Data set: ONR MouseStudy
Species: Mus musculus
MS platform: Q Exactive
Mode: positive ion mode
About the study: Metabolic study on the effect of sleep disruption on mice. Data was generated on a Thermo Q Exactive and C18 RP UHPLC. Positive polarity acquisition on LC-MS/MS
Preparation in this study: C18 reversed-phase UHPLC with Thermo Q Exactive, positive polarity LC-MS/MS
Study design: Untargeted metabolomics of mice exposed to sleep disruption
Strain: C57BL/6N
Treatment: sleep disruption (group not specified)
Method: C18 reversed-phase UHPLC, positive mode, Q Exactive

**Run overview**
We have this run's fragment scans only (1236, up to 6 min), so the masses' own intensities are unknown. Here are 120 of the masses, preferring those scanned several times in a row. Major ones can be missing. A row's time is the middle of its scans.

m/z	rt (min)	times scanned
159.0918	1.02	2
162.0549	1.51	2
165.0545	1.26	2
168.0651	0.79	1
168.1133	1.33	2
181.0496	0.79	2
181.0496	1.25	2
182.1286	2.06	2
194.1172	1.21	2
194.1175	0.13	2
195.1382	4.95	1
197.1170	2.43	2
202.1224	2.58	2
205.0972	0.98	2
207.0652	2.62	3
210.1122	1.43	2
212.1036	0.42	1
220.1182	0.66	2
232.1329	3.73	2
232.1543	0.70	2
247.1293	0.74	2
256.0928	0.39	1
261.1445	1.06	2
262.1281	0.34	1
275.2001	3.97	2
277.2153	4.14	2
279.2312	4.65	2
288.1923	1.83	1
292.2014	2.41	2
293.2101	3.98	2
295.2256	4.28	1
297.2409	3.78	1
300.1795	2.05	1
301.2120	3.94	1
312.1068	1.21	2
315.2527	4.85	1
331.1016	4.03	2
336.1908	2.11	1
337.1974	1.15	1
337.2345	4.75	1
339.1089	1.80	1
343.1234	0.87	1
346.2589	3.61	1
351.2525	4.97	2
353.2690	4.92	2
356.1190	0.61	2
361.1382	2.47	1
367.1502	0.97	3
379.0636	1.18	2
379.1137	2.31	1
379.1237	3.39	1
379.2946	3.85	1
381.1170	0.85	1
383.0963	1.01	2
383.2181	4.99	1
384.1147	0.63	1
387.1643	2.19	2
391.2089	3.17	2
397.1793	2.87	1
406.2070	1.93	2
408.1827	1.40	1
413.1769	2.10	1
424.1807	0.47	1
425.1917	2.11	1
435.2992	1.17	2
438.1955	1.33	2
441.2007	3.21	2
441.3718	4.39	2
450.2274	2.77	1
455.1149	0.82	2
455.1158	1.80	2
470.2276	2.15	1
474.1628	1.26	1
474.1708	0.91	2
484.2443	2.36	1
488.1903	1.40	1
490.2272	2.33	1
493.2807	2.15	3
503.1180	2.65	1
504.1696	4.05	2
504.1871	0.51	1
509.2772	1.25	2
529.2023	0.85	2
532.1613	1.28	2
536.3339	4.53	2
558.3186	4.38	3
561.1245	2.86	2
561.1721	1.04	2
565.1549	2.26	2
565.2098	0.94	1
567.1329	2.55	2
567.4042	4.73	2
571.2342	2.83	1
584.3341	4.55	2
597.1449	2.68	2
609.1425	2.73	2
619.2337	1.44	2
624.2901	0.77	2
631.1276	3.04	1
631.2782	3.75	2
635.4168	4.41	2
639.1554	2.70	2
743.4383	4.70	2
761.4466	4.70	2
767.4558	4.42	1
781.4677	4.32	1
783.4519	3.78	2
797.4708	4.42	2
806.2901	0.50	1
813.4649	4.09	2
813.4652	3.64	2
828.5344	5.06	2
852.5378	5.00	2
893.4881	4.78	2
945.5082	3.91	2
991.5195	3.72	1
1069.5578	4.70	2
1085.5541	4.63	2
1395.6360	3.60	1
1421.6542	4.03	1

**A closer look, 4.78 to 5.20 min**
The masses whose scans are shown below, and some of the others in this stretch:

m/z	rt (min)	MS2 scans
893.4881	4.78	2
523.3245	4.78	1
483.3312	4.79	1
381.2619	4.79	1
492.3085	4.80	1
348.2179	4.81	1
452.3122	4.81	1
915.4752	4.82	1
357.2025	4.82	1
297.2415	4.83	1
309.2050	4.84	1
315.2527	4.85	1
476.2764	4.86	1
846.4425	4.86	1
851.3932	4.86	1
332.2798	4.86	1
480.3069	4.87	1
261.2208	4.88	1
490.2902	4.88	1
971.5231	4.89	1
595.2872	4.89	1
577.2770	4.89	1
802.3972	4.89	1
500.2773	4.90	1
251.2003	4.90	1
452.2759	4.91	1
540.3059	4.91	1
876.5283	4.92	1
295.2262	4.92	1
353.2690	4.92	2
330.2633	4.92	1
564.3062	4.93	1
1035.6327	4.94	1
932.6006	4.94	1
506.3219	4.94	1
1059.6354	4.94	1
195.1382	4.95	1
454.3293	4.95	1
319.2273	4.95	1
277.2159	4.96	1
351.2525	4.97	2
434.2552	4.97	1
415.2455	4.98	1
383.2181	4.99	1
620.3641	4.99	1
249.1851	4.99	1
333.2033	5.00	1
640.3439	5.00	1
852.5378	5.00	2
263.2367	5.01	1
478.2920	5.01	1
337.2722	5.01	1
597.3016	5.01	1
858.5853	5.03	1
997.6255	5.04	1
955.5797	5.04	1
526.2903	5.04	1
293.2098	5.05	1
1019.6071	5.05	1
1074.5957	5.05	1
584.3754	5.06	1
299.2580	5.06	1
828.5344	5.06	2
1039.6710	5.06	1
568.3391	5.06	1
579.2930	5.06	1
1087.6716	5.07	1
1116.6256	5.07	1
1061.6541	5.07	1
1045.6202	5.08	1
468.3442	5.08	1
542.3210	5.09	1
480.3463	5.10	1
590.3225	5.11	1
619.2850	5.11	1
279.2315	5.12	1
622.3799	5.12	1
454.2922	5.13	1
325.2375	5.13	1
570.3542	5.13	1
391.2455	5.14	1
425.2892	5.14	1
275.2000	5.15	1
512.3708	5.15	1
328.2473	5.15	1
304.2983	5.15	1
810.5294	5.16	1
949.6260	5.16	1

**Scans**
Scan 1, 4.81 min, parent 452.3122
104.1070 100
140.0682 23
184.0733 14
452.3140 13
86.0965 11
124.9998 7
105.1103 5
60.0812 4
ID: Likely formula C22H46NO6P ([M+H]+, ion C22H47NO6P+). (p = 0.93). Likely class: Glycerophospholipids.
Assigned peaks: m/z 86.0965 C5H12N+; m/z 104.1070 C5H14NO+; m/z 124.9998 C2H6O4P+; m/z 184.0733 C5H15NO4P+; m/z 452.3140 C22H47NO6P+ (precursor)

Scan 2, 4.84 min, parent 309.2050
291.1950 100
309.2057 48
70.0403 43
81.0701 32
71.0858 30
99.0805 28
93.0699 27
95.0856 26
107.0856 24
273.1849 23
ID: Tentatively the lipid FA 18:4;O2 (C18H28O4, [M+H]+). (p = 0.60).
Assigned peaks: m/z 71.0858 C5H11+; m/z 81.0701 C6H9+; m/z 93.0699 C7H9+; m/z 95.0856 C7H11+; m/z 99.0805 C6H11O+; m/z 107.0856 C8H11+; m/z 273.1849 C18H25O2+ (2 H2O lost); m/z 291.1950 C18H27O3+ (H2O lost); m/z 309.2057 C18H29O4+ (precursor)

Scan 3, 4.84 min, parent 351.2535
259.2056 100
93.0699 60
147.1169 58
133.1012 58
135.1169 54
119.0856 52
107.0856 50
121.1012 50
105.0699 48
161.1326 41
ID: Likely formula C21H34O4 ([M+H]+, ion C21H35O4+). (p = 0.93).
Assigned peaks: m/z 93.0699 C7H9+; m/z 105.0699 C8H9+; m/z 107.0856 C8H11+; m/z 119.0856 C9H11+; m/z 121.1012 C9H13+; m/z 133.1012 C10H13+; m/z 135.1169 C10H15+; m/z 147.1169 C11H15+; m/z 161.1326 C12H17+ (C9H18O4 lost); m/z 259.2056 C18H27O+ (C3H8O3 lost)

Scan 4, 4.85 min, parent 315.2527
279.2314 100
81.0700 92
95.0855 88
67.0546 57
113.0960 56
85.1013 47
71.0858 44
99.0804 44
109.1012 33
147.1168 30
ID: Likely formula C18H34O4 ([M+H]+, ion C18H35O4+). (p = 0.93). Likely class: Fatty Acyls.
Assigned peaks: m/z 67.0546 C5H7+; m/z 71.0858 C5H11+; m/z 81.0700 C6H9+; m/z 85.1013 C6H13+; m/z 95.0855 C7H11+; m/z 99.0804 C6H11O+; m/z 109.1012 C8H13+; m/z 113.0960 C7H13O+; m/z 147.1168 C11H15+; m/z 279.2314 C18H31O2+ (2 H2O lost)

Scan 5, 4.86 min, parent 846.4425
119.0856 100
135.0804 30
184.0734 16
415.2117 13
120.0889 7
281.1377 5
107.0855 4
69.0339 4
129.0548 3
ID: Ion formula probably C48H64NO12+. This ion alone may not settle the call. (p = 0.70).
Assigned peaks: m/z 107.0855 C8H11+; m/z 119.0856 C9H11+; m/z 135.0804 C9H11O+; m/z 281.1377 C15H21O5+; m/z 415.2117 C24H31O6+

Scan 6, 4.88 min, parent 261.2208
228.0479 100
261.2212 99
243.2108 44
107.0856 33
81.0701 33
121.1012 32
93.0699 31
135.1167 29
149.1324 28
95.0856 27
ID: Ion formula C18H29O+; adduct and structure open. (p = 1.00). Likely class: Fatty Acyls.
Assigned peaks: m/z 81.0701 C6H9+ (C12H20O lost); m/z 93.0699 C7H9+ (C11H20O lost); m/z 95.0856 C7H11+ (C11H18O lost); m/z 107.0856 C8H11+ (C10H18O lost); m/z 121.1012 C9H13+ (C9H16O lost); m/z 135.1167 C10H15+ (C8H14O lost); m/z 149.1324 C11H17+ (C7H12O lost); m/z 243.2108 C18H27+ (H2O lost); m/z 261.2212 C18H29O+ (precursor)

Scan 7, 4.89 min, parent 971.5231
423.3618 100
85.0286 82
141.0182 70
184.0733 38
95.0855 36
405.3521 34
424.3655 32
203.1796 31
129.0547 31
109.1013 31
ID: Small ions: 129.0547 C6H9O3+, 109.1013 C8H13+, 95.0855 C7H11+, 85.0286 C4H5O2+. No formula scored well. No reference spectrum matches.

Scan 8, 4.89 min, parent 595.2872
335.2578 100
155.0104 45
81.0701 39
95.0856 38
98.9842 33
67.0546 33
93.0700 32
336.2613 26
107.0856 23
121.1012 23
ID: Tentatively the lipid LPI 18:3 (C27H47O12P, [M+H]+). (p = 0.63).
Assigned peaks: m/z 67.0546 C5H7+; m/z 81.0701 C6H9+; m/z 93.0700 C7H9+; m/z 95.0856 C7H11+; m/z 98.9842 H4O4P+; m/z 107.0856 C8H11+; m/z 121.1012 C9H13+; m/z 155.0104 C3H8O5P+; m/z 335.2578 C21H35O3+

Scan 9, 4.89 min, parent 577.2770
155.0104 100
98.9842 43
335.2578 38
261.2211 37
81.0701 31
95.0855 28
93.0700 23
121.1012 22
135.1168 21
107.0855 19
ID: Elutes with scan 8, and the two masses fit one molecule, C27H47O12P, as [M+H]+ there and [M+H-H2O]+ here. That would make the ion C27H46O11P+.
Assigned peaks: m/z 81.0701 C6H9+; m/z 93.0700 C7H9+; m/z 95.0855 C7H11+; m/z 98.9842 H4O4P+; m/z 107.0855 C8H11+; m/z 121.1012 C9H13+; m/z 135.1168 C10H15+; m/z 155.0104 C3H8O5P+; m/z 261.2211 C18H29O+; m/z 335.2578 C21H35O3+

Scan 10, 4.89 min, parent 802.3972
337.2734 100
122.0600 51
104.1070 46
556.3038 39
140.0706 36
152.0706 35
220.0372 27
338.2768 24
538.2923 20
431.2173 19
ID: Small ions: 152.0706 C8H10NO2+, 104.1070 C5H14NO+. No formula scored well. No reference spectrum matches.

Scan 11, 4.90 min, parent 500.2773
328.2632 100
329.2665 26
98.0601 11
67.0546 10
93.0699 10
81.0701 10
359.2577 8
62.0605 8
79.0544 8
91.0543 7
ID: Tentatively CCC=CCC=CCC=CCC=CCC=CCCCC(=O)NCCOP(=O)(O)OCC(O)CO or a related isomer (C25H42NO7P, [M+H]+). (p = 0.66). Likely class: Glycerophospholipids.
Assigned peaks: m/z 62.0605 C2H8NO+; m/z 67.0546 C5H7+; m/z 79.0544 C6H7+; m/z 81.0701 C6H9+; m/z 91.0543 C7H7+; m/z 93.0699 C7H9+; m/z 98.0601 C5H8NO+; m/z 328.2632 C22H34NO+ (C3H9O6P lost); m/z 359.2577 C23H35O3+ (C2H8NO4P lost)

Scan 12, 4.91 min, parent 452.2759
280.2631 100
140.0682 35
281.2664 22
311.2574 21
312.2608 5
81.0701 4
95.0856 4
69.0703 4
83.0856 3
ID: Likely formula C21H42NO7P ([M+H]+, ion C21H43NO7P+). (p = 0.92). Likely class: Glycerophospholipids.
Assigned peaks: m/z 81.0701 C6H9+; m/z 280.2631 C18H34NO+ (C3H9O6P lost); m/z 311.2574 C19H35O3+ (C2H8NO4P lost)

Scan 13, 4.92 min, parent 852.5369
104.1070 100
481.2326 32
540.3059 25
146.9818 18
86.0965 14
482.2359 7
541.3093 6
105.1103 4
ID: Ion formula probably C44H80NNaO11P+. (p = 0.53).
Assigned peaks: m/z 86.0965 C5H12N+; m/z 104.1070 C5H14NO+; m/z 146.9818 C2H5NaO4P+

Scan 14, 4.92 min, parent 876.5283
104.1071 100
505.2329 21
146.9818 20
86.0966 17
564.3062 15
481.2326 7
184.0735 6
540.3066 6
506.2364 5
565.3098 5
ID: Small ions: 104.1071 C5H14NO+, 86.0966 C5H12N+. No formula scored well. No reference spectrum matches.

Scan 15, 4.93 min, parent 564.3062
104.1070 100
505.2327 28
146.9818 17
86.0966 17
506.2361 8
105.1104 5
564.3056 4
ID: Tentatively the lipid LPC 20:5 (C28H48NO7P, [M+Na]+). (p = 0.51).
Assigned peaks: m/z 86.0966 C5H12N+; m/z 104.1070 C5H14NO+; m/z 146.9818 C2H5NaO4P+; m/z 505.2327 C25H39NaO7P+ (C3H9N lost); m/z 564.3056 C28H48NNaO7P+ (precursor)

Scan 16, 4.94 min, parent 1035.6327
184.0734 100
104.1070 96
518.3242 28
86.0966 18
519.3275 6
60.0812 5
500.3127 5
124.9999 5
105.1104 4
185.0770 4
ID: Probably LPC 18:3, C26H48NO7P, as [2M+H]+. This ion alone may not settle the call. (p = 0.76).
Assigned peaks: m/z 60.0812 C3H10N+; m/z 86.0966 C5H12N+; m/z 104.1070 C5H14NO+; m/z 124.9999 C2H6O4P+; m/z 184.0734 C5H15NO4P+; m/z 500.3127 C26H47NO6P+

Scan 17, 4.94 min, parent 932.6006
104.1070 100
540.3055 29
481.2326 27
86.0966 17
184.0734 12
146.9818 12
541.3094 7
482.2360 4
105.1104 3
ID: Small ions: 104.1070 C5H14NO+, 86.0966 C5H12N+. No formula scored well. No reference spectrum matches.

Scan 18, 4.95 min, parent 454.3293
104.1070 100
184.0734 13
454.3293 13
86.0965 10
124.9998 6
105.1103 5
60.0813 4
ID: Probably LPC O-14:0, C22H48NO6P, as [M+H]+. (p = 0.81).
Assigned peaks: m/z 86.0965 C5H12N+; m/z 104.1070 C5H14NO+; m/z 124.9998 C2H6O4P+; m/z 184.0734 C5H15NO4P+; m/z 454.3293 C22H49NO6P+ (precursor)

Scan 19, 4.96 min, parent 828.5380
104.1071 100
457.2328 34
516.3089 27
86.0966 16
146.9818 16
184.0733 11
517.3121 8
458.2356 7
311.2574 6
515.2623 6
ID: Small ions: 104.1071 C5H14NO+, 86.0966 C5H12N+. No formula scored well. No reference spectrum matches.

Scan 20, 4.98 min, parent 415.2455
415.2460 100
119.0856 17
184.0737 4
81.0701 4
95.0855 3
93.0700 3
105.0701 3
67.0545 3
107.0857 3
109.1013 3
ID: Ion formula probably C25H35O5+. This scan alone may not settle the call. (p = 0.71).
Assigned peaks: m/z 67.0545 C5H7+; m/z 81.0701 C6H9+; m/z 93.0700 C7H9+; m/z 95.0855 C7H11+; m/z 105.0701 C8H9+; m/z 107.0857 C8H11+; m/z 109.1013 C8H13+; m/z 119.0856 C9H11+; m/z 415.2460 C25H35O5+ (precursor)

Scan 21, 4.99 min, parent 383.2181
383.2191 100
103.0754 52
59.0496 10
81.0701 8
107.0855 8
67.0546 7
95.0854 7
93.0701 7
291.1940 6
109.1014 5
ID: Ion formula probably C22H32NaO4+. (p = 0.52).
Assigned peaks: m/z 59.0496 C3H7O+; m/z 67.0546 C5H7+; m/z 81.0701 C6H9+; m/z 93.0701 C7H9+; m/z 95.0854 C7H11+; m/z 103.0754 C5H11O2+; m/z 107.0855 C8H11+; m/z 109.1014 C8H13+; m/z 383.2191 C22H32NaO4+ (precursor)

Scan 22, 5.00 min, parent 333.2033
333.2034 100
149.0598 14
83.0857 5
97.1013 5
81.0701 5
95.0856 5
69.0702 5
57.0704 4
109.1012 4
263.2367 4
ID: Ion formula probably C18H30NaO4+. This ion alone may not settle the call. (p = 0.90).
Assigned peaks: m/z 57.0704 C4H9+; m/z 69.0702 C5H9+; m/z 81.0701 C6H9+; m/z 83.0857 C6H11+; m/z 95.0856 C7H11+; m/z 97.1013 C7H13+; m/z 109.1012 C8H13+; m/z 149.0598 C9H9O2+; m/z 333.2034 C18H30NaO4+ (precursor)

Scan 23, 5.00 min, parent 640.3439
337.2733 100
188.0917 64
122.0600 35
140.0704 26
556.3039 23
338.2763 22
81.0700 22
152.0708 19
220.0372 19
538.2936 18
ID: Likely formula C29H54NO12P ([M+H]+, ion C29H55NO12P+). (p = 0.89).
Ranked candidates for C29H54NO12P [M+H]+: CCCCCC=CCC=CCCCCCCCC(=O)OCC(O)COP(=O)(O)OCCNCC1(O)OCC(O)C(O)C1O (39%); CCCCCC=CCC=CCCCCCCCC(=O)OC(CO)COP(=O)(O)OCCNCC1(O)OCC(O)C(O)C1O (27%); Hexosyl LPE 18:2, CCCCCC=CCC=CCCCCCCCC(=O)OC(CO)COP(=O)(O)OCCNC1OC(CO)C(O)C(O)C1O (6%); none of these (28%)
Assigned peaks: m/z 81.0700 C6H9+; m/z 122.0600 C7H8NO+; m/z 140.0704 C7H10NO2+; m/z 152.0708 C8H10NO2+; m/z 188.0917 C8H14NO4+; m/z 220.0372 C7H11NO5P+; m/z 337.2733 C21H37O3+; m/z 538.2936 C28H45NO7P+; m/z 556.3039 C28H47NO8P+

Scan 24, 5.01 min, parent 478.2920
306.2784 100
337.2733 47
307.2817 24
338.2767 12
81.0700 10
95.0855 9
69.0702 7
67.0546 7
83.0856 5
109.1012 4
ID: lysophosphatidylethanolamine; LPE 18:2; C23H44NO7P; [M+H]+.
Assigned peaks: m/z 67.0546 C5H7+; m/z 69.0702 C5H9+; m/z 81.0700 C6H9+; m/z 83.0856 C6H11+; m/z 95.0855 C7H11+; m/z 109.1012 C8H13+; m/z 306.2784 C20H36NO+ (C3H9O6P lost); m/z 337.2733 C21H37O3+ (C2H8NO4P lost)

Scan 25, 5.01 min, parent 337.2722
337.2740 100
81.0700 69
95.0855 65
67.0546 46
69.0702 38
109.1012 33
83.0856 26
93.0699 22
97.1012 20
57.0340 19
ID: Probably MG 18:2, C21H38O4, as [M+H-H2O]+. (p = 0.70).
Assigned peaks: m/z 57.0340 C3H5O+; m/z 67.0546 C5H7+; m/z 69.0702 C5H9+; m/z 81.0700 C6H9+; m/z 83.0856 C6H11+; m/z 93.0699 C7H9+; m/z 95.0855 C7H11+; m/z 97.1012 C7H13+; m/z 109.1012 C8H13+; m/z 337.2740 C21H37O3+ (precursor)

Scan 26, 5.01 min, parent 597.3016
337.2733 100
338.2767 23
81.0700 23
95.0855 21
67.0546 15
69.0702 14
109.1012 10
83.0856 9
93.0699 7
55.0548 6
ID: Tentatively the lipid LPI 18:2 (C27H49O12P, [M+H]+). (p = 0.64).
Assigned peaks: m/z 55.0548 C4H7+; m/z 67.0546 C5H7+; m/z 69.0702 C5H9+; m/z 81.0700 C6H9+; m/z 83.0856 C6H11+; m/z 93.0699 C7H9+; m/z 95.0855 C7H11+; m/z 109.1012 C8H13+; m/z 337.2733 C21H37O3+

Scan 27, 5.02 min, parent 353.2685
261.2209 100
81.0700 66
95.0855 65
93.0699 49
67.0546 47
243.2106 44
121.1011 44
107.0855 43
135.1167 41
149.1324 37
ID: Tentatively the lipid MG 18:3 (C21H36O4, [M+H]+). (p = 0.57).
Assigned peaks: m/z 67.0546 C5H7+; m/z 81.0700 C6H9+; m/z 93.0699 C7H9+; m/z 95.0855 C7H11+; m/z 107.0855 C8H11+; m/z 121.1011 C9H13+; m/z 135.1167 C10H15+; m/z 149.1324 C11H17+; m/z 243.2106 C18H27+; m/z 261.2209 C18H29O+ (C3H8O3 lost)

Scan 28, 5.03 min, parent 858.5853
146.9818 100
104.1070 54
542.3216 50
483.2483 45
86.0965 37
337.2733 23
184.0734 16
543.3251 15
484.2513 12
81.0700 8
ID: Small ions: 104.1070 C5H14NO+, 86.0965 C5H12N+, 81.0700 C6H9+. No formula scored well. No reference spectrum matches.

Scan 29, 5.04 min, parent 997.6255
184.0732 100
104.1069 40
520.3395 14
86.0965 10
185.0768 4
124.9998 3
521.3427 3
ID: Small ions: 104.1069 C5H14NO+, 86.0965 C5H12N+. No formula scored well. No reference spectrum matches.

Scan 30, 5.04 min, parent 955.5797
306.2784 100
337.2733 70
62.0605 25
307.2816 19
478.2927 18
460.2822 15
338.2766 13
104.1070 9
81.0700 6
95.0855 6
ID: Comes out with scan 24, and the two masses fit one molecule, C23H44NO7P, as [M+H]+ there and [2M+H]+ here. So this ion is probably C46H89N2O14P2+.
Assigned peaks: m/z 62.0605 C2H8NO+; m/z 81.0700 C6H9+; m/z 95.0855 C7H11+; m/z 104.1070 C5H14NO+; m/z 306.2784 C20H36NO+; m/z 337.2733 C21H37O3+

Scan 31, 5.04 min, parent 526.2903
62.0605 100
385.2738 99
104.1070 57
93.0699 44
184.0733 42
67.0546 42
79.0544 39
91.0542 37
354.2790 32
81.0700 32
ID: Ion formula C27H45NO7P+; adduct and structure open. (p = 1.00). Likely class: Glycerophospholipids.
Assigned peaks: m/z 62.0605 C2H8NO+; m/z 67.0546 C5H7+; m/z 79.0544 C6H7+; m/z 81.0700 C6H9+; m/z 91.0542 C7H7+; m/z 93.0699 C7H9+; m/z 104.1070 C5H14NO+; m/z 184.0733 C5H15NO4P+; m/z 354.2790 C24H36NO+ (C3H9O6P lost); m/z 385.2738 C25H37O3+ (C2H8NO4P lost)

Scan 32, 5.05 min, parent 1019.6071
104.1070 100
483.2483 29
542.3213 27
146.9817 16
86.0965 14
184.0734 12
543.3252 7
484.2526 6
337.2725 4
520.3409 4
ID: Small ions: 104.1070 C5H14NO+, 86.0965 C5H12N+. No formula scored well. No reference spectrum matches.

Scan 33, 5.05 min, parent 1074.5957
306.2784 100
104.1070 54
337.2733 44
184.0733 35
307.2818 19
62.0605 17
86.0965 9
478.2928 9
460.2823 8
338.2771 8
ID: Small ions: 104.1070 C5H14NO+, 86.0965 C5H12N+, 62.0605 C2H8NO+. No formula scored well. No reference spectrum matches.

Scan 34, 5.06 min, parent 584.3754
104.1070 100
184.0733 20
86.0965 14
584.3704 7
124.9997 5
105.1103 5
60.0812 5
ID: Small ions: 104.1070 C5H14NO+, 86.0965 C5H12N+. No formula scored well. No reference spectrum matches.

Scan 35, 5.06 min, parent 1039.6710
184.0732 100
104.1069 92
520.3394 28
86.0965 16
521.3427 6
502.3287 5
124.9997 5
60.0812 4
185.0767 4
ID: Ion formula probably C52H101N2O14P2+. (p = 0.84). Likely class: Glycerophospholipids.
Assigned peaks: m/z 60.0812 C3H10N+; m/z 86.0965 C5H12N+; m/z 104.1069 C5H14NO+; m/z 124.9997 C2H6O4P+; m/z 184.0732 C5H15NO4P+

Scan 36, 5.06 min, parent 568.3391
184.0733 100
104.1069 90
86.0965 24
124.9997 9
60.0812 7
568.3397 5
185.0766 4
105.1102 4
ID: Level 3: LPC 22:6 | C30H50NO7P | [M+H]+.
Assigned peaks: m/z 60.0812 C3H10N+; m/z 86.0965 C5H12N+; m/z 104.1069 C5H14NO+; m/z 124.9997 C2H6O4P+; m/z 184.0733 C5H15NO4P+; m/z 568.3397 C30H51NO7P+ (precursor)

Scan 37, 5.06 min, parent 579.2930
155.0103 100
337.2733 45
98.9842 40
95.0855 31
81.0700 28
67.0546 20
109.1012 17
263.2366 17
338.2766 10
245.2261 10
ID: Appears at about the same time as scan 26, and together they fit one molecule, C27H49O12P, as [M+H]+ there and [M+H-H2O]+ here. So this ion is probably C27H48O11P+.
Assigned peaks: m/z 67.0546 C5H7+; m/z 81.0700 C6H9+; m/z 95.0855 C7H11+; m/z 98.9842 H4O4P+; m/z 109.1012 C8H13+; m/z 155.0103 C3H8O5P+; m/z 245.2261 C18H29+; m/z 263.2366 C18H31O+; m/z 337.2733 C21H37O3+

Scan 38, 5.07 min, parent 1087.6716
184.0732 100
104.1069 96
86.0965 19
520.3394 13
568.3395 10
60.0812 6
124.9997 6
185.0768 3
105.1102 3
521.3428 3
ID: Ion formula probably C56H101N2O14P2+. (p = 0.59).
Assigned peaks: m/z 60.0812 C3H10N+; m/z 86.0965 C5H12N+; m/z 104.1069 C5H14NO+; m/z 124.9997 C2H6O4P+; m/z 184.0732 C5H15NO4P+

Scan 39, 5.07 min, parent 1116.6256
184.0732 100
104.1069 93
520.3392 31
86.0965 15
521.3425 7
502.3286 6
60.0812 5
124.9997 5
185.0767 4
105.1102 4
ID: Small ions: 104.1069 C5H14NO+, 86.0965 C5H12N+. No formula scored well. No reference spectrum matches.

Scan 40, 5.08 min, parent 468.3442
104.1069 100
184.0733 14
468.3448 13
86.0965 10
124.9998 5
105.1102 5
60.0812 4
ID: Probably LPC O-15:0, C23H50NO6P, as [M+H]+. (p = 0.84).
Assigned peaks: m/z 86.0965 C5H12N+; m/z 104.1069 C5H14NO+; m/z 124.9998 C2H6O4P+; m/z 184.0733 C5H15NO4P+; m/z 468.3448 C23H51NO6P+ (precursor)

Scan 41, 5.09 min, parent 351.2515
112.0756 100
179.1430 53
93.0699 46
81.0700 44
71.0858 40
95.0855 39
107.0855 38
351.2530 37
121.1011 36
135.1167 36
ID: Ion formula C21H35O4+; adduct and structure open. (p = 1.00).
Assigned peaks: m/z 71.0858 C5H11+; m/z 81.0700 C6H9+; m/z 93.0699 C7H9+; m/z 95.0855 C7H11+; m/z 107.0855 C8H11+; m/z 121.1011 C9H13+; m/z 135.1167 C10H15+; m/z 179.1430 C12H19O+ (C9H16O3 lost); m/z 351.2530 C21H35O4+ (precursor)

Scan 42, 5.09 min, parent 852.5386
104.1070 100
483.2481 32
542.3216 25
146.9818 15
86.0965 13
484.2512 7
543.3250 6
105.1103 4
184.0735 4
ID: Small ions: 104.1070 C5H14NO+, 86.0965 C5H12N+. No formula scored well. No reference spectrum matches.

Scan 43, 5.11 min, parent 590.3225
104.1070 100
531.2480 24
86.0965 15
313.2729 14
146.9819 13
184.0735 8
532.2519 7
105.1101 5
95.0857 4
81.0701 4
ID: Comes out with scan 36, and the two masses fit one molecule, C30H50NO7P, as [M+H]+ there and [M+Na]+ here. Tentatively the lipid LPC 22:6 (C30H50NO7P, [M+Na]+). (p = 0.68).
Assigned peaks: m/z 86.0965 C5H12N+; m/z 95.0857 C7H11+; m/z 104.1070 C5H14NO+; m/z 146.9819 C2H5NaO4P+; m/z 313.2729 C19H37O3+; m/z 531.2480 C27H41NaO7P+ (C3H9N lost)

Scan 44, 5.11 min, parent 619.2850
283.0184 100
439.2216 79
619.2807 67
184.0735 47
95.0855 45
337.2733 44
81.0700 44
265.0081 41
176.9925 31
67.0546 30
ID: Losses from the precursor: C6H12O6 to 439.2216. Small ions: 95.0855 C7H11+, 81.0700 C6H9+, 67.0546 C5H7+. No formula scored well. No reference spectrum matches.

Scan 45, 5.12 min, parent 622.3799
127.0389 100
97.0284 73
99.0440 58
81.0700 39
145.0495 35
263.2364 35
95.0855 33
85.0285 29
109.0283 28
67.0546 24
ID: Likely formula C30H52O12 ([M+NH4]+, ion C30H56NO12+). (p = 1.00).
Ranked candidates for C30H52O12 [M+NH4]+: CCCCCC=CCC=CCCCCCCCC(=O)OCC1(OC2OC(CO)C(O)C(O)C2O)OC(CO)C(O)C1O (6%); CCCCCC=CCC=CCCCCCCCC(=O)OCC1OC(OC2(CO)OC(CO)C(O)C2O)C(O)C(O)C1O (6%); CCCCCC=CCC=CCCCCCCCC(=O)OCC1OC(CO)(OC2OC(CO)C(O)C(O)C2O)C(O)C1O (3%); CCCCCC=CCC=CCCCCCCCC(=O)OCC1OC(OC2OC(CO)C(O)C(O)C2O)C(O)C(O)C1O (3%); none of these (82%)
Assigned peaks: m/z 67.0546 C5H7+; m/z 81.0700 C6H9+; m/z 85.0285 C4H5O2+; m/z 95.0855 C7H11+; m/z 97.0284 C5H5O2+; m/z 99.0440 C5H7O2+; m/z 109.0283 C6H5O2+; m/z 127.0389 C6H7O3+; m/z 145.0495 C6H9O4+; m/z 263.2364 C18H31O+

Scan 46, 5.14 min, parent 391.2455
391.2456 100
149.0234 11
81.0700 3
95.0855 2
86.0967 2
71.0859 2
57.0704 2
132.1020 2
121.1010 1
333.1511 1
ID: Small ions: 132.1020 C6H14NO2+, 121.1010 C9H13+, 95.0855 C7H11+, 86.0967 C5H12N+, 81.0700 C6H9+, 71.0859 C5H11+, 57.0704 C4H9+. No formula scored well. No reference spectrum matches.

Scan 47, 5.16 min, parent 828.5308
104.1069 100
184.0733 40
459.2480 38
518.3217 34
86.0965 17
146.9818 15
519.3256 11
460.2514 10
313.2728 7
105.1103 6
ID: Small ions: 104.1069 C5H14NO+, 86.0965 C5H12N+. No formula scored well. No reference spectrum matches.

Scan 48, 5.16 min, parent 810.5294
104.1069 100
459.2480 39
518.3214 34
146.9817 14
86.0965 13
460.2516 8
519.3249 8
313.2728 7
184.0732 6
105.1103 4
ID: Small ions: 104.1069 C5H14NO+, 86.0965 C5H12N+. No formula scored well. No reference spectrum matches.

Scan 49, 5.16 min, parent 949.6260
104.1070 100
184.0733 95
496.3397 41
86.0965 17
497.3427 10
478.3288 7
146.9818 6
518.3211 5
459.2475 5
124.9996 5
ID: Small ions: 104.1070 C5H14NO+, 86.0965 C5H12N+. No formula scored well. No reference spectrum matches.

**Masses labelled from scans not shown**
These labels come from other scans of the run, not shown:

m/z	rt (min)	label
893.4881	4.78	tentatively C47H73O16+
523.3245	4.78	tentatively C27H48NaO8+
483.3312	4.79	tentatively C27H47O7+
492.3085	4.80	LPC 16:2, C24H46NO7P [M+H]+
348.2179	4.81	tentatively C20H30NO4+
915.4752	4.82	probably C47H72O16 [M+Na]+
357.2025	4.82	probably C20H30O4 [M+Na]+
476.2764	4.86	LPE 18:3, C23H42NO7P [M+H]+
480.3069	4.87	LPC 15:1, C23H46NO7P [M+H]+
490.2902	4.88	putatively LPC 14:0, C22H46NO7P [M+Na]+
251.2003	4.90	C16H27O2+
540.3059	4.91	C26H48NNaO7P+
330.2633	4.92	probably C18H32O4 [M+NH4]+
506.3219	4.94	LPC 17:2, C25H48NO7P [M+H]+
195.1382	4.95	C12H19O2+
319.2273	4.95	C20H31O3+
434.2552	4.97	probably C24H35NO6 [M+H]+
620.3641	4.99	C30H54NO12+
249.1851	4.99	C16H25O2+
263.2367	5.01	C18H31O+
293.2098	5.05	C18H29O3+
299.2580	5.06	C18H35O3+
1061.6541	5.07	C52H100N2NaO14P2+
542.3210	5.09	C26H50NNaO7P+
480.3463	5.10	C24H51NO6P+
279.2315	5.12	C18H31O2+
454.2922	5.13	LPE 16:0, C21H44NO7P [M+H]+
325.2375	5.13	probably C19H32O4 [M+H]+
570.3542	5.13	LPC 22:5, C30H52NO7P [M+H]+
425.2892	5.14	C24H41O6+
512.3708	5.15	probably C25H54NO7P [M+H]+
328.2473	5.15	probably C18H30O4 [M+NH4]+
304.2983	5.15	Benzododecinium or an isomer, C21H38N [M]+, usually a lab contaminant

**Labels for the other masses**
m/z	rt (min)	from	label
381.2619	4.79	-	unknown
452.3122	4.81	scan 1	probably C22H46NO6P [M+H]+
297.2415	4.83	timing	probably [M+H-H2O]+ of the molecule that gives 315.2527 (C18H34O4)
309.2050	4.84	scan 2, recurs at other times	tentatively FA 18:4;O2, C18H28O4 [M+H]+ (perhaps background, or a peak's tail)
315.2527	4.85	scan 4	probably C18H34O4 [M+H]+
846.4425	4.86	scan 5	tentatively C48H64NO12+
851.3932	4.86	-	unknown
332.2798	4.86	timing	probably [M+NH4]+ of the molecule that gives 315.2527 (C18H34O4)
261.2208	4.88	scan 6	C18H29O+
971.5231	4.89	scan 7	unknown
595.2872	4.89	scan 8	tentatively LPI 18:3, C27H47O12P [M+H]+
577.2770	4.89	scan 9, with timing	probably [M+H-H2O]+ of the molecule that gives 595.2872 (tentatively LPI 18:3)
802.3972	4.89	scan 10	unknown
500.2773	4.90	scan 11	tentatively CCC=CCC=CCC=CCC=CCC=CCCCC(=O)NCCOP(=O)(O)OCC(O)CO or an isomer, C25H42NO7P [M+H]+
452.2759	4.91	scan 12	probably C21H42NO7P [M+H]+
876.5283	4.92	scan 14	unknown
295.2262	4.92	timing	probably [M+H-H2O]+ of the molecule that gives 330.2633 (C18H32O4)
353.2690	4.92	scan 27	tentatively MG 18:3, C21H36O4 [M+H]+
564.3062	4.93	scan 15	tentatively LPC 20:5, C28H48NO7P [M+Na]+
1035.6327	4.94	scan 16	likely LPC 18:3, C26H48NO7P [2M+H]+
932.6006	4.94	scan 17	unknown
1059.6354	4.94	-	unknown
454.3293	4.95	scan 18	likely LPC O-14:0, C22H48NO6P [M+H]+
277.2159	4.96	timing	probably [M+H-2H2O]+ of the molecule that gives 330.2633 (C18H32O4)
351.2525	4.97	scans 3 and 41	probably C21H34O4 [M+H]+
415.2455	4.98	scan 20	tentatively C25H35O5+
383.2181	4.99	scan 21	tentatively C22H32NaO4+
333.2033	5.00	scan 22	tentatively C18H30NaO4+
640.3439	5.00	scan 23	probably C29H54NO12P [M+H]+
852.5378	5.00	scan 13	tentatively C44H80NNaO11P+
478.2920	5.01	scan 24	LPE 18:2, C23H44NO7P [M+H]+
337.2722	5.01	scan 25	likely MG 18:2, C21H38O4 [M+H-H2O]+
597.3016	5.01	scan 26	tentatively LPI 18:2, C27H49O12P [M+H]+
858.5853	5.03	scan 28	unknown
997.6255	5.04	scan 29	unknown
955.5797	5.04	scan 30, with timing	probably [2M+H]+ of the molecule that gives 478.2920 (LPE 18:2)
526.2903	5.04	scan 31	C27H45NO7P+
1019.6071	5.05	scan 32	unknown
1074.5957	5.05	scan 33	unknown
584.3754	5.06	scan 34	unknown
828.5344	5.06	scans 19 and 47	unknown
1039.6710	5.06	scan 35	tentatively C52H101N2O14P2+
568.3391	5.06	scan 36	LPC 22:6, C30H50NO7P [M+H]+
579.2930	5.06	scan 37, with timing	probably [M+H-H2O]+ of the molecule that gives 597.3016 (tentatively LPI 18:2)
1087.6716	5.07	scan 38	tentatively C56H101N2O14P2+
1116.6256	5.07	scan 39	unknown
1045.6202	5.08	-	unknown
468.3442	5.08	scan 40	likely LPC O-15:0, C23H50NO6P [M+H]+
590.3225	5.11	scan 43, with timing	probably [M+Na]+ of the molecule that gives 568.3391 (LPC 22:6)
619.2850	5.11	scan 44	unknown
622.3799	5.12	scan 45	probably C30H52O12 [M+NH4]+
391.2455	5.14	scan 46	unknown
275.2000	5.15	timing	probably [M+H-2H2O]+ of the molecule that gives 328.2473 (C18H30O4)
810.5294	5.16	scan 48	unknown
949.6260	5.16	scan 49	unknown

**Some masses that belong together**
- At 4.85 min, 3 masses probably come from one molecule, C18H34O4: 315.2527 [M+H]+, 332.2798 [M+NH4]+ and 297.2415 [M+H-H2O]+.
- At 4.89 min, 2 masses probably come from one molecule, tentatively LPI 18:3 (C27H47O12P): 595.2872 [M+H]+ and 577.2770 [M+H-H2O]+.
- At 4.92 min, 3 masses probably come from one molecule, C18H32O4: 330.2633 [M+NH4]+, 295.2262 [M+H-H2O]+ and 277.2159 [M+H-2H2O]+.
- At 5.01 min, 2 masses probably come from one molecule, LPE 18:2 (C23H44NO7P): 478.2920 [M+H]+ and 955.5797 [2M+H]+.
- At 5.01 min, 2 masses probably come from one molecule, tentatively LPI 18:2 (C27H49O12P): 597.3016 [M+H]+ and 579.2930 [M+H-H2O]+.
- At 5.06 min, 2 masses probably come from one molecule, LPC 22:6 (C30H50NO7P): 568.3391 [M+H]+ and 590.3225 [M+Na]+.
- At 5.15 min, 2 masses probably come from one molecule, C18H30O4: 328.2473 [M+NH4]+ and 275.2000 [M+H-2H2O]+.